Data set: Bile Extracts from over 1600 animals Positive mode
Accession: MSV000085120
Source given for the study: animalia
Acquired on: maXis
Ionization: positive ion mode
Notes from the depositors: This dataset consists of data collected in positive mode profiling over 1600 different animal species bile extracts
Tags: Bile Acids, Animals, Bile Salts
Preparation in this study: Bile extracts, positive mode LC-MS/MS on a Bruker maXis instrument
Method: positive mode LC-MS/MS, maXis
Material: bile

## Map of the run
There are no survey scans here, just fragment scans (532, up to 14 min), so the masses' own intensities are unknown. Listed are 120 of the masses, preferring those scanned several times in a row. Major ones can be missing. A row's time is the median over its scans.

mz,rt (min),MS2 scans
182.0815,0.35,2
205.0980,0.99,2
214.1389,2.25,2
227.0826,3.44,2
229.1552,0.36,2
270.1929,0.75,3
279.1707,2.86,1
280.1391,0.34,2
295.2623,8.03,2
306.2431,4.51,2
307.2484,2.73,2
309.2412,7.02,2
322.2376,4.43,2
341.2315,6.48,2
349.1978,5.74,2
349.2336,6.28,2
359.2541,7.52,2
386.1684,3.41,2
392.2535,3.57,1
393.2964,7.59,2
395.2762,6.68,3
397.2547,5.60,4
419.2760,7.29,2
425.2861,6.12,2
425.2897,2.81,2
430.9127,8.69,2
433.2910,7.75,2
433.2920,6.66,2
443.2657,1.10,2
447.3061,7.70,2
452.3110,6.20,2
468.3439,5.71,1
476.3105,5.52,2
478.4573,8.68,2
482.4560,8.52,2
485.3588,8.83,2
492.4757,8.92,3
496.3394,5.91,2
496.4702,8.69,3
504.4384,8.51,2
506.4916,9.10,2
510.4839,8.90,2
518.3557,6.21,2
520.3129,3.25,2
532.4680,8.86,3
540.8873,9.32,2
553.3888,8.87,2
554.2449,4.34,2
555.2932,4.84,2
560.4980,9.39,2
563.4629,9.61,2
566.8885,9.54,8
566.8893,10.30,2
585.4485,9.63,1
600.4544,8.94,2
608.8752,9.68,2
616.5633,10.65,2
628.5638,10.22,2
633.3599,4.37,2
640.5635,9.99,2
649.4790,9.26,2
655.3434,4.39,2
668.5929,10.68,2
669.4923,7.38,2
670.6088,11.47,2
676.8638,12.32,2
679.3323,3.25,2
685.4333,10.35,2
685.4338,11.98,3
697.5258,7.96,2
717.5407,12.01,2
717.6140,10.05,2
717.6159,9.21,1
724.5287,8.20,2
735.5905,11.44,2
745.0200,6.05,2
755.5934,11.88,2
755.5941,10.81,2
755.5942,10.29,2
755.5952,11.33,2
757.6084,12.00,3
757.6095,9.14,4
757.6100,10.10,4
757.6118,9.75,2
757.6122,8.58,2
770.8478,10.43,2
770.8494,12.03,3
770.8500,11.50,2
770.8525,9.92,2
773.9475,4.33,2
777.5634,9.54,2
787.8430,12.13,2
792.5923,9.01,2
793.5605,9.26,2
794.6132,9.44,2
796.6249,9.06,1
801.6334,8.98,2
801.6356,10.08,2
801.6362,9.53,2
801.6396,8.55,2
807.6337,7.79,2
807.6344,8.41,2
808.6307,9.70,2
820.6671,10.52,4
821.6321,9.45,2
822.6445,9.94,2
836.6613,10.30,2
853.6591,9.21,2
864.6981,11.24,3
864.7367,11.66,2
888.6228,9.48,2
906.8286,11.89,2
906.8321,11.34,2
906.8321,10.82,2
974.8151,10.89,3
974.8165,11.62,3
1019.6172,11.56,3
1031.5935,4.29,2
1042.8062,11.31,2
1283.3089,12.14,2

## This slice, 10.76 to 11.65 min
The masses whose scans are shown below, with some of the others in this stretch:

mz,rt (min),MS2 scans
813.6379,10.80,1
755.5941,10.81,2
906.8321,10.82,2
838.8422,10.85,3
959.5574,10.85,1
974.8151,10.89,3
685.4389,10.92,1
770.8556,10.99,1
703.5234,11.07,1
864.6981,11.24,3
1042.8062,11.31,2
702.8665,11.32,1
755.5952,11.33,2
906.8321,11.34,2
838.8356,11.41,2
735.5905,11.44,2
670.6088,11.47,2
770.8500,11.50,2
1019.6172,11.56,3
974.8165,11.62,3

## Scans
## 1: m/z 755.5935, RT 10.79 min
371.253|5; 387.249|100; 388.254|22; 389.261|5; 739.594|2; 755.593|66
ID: Tentative formulas, best first: C44H84O7P+ 0.31. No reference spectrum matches.

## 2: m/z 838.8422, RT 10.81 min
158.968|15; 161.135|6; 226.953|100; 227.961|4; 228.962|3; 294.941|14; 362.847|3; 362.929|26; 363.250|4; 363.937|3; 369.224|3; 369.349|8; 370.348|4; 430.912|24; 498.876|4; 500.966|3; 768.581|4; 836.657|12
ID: Reads as salt cluster ion.

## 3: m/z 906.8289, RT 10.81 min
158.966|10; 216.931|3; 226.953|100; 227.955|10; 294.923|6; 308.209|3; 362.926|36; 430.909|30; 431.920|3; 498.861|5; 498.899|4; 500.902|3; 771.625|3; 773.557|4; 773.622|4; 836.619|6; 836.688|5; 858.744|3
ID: Reads as salt cluster ion.

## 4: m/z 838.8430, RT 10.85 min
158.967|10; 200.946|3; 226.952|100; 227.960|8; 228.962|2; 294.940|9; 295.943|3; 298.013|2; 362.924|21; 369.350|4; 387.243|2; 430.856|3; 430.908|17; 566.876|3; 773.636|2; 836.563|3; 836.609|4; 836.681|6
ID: Reads as salt cluster ion.

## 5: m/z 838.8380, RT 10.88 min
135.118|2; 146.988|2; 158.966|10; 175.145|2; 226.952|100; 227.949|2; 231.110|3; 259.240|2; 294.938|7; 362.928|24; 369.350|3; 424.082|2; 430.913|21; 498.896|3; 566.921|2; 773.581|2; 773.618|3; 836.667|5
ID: Reads as salt cluster ion.

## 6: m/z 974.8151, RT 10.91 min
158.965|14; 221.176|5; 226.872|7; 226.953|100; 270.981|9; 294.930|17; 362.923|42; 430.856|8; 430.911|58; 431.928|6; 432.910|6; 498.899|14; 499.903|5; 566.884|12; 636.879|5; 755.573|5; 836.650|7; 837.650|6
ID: Reads as salt cluster ion.

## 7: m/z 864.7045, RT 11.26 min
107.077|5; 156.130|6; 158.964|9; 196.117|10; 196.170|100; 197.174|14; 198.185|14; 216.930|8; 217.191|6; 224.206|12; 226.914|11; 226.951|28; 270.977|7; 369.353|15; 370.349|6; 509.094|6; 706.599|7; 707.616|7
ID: Best ion formula, uncertain: C55H94NO6+.
Peak formulas, by exact mass: m/z 707.616 C44H83O6+; m/z 706.599 C43H80NO6+; m/z 370.349 C26H44N+; m/z 369.353 C27H45+; m/z 198.185 C12H24NO+; m/z 196.170 C12H22NO+; m/z 196.117 C7H18NO5+

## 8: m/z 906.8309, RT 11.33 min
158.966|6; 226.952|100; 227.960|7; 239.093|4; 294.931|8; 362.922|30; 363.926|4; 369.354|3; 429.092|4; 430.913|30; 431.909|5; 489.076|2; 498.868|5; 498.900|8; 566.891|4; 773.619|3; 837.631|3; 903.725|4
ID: Reads as salt cluster ion. This scan alone may not settle the call.

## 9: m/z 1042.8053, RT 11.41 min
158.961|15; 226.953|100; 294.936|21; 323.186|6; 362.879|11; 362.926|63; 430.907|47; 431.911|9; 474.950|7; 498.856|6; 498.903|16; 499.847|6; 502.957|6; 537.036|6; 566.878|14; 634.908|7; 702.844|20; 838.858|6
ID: Reads as salt cluster ion. This scan alone may not settle the call.

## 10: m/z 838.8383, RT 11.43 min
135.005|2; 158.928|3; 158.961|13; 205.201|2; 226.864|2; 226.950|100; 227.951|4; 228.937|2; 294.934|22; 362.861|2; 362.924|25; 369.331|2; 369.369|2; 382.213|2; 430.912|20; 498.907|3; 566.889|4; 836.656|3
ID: Reads as salt cluster ion.

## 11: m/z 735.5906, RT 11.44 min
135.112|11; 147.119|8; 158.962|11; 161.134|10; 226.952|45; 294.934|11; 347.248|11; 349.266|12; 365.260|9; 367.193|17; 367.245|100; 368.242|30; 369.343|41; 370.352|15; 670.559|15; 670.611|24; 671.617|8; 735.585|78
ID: Best ion formula, uncertain: C46H80NaO5+. This scan alone may not settle the call. Some main peaks are unassigned, so the spectrum may be mixed.

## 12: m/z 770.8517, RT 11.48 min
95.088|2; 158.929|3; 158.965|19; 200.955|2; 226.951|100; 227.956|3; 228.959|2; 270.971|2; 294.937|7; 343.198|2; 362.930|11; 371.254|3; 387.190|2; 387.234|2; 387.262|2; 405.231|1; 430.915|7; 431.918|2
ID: Reads as salt cluster ion.

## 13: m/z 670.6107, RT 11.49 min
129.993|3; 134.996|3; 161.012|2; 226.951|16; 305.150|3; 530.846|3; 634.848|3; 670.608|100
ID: Reads as inorganic or metal-containing ion. This scan alone may not settle the call.

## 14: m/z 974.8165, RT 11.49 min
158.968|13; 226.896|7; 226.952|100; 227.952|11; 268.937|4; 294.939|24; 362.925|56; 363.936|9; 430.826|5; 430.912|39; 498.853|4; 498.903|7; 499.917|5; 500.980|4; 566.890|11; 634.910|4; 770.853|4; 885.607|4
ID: Best ion formula, uncertain: C63H108NO6+. This scan alone may not settle the call. Some main peaks are unassigned, so the spectrum may be mixed.

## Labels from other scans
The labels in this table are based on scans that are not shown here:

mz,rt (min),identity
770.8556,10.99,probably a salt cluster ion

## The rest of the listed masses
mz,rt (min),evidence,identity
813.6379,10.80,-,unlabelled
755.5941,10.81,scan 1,unlabelled
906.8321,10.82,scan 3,probably a salt cluster ion
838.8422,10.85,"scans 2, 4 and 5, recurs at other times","probably a salt cluster ion (perhaps background, or a peak's tail)"
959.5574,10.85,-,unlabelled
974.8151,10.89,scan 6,probably a salt cluster ion
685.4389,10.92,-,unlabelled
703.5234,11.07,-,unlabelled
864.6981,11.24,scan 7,tentatively C55H94NO6+
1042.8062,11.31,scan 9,probably a salt cluster ion
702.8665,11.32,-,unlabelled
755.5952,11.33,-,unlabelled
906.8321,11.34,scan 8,probably a salt cluster ion
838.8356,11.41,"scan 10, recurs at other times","probably a salt cluster ion (perhaps background, or a peak's tail)"
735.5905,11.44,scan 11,tentatively C46H80NaO5+ (the spectrum may be mixed)
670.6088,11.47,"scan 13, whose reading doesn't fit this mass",unlabelled
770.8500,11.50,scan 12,probably a salt cluster ion
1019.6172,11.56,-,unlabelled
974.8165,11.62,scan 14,tentatively C63H108NO6+ (the spectrum may be mixed)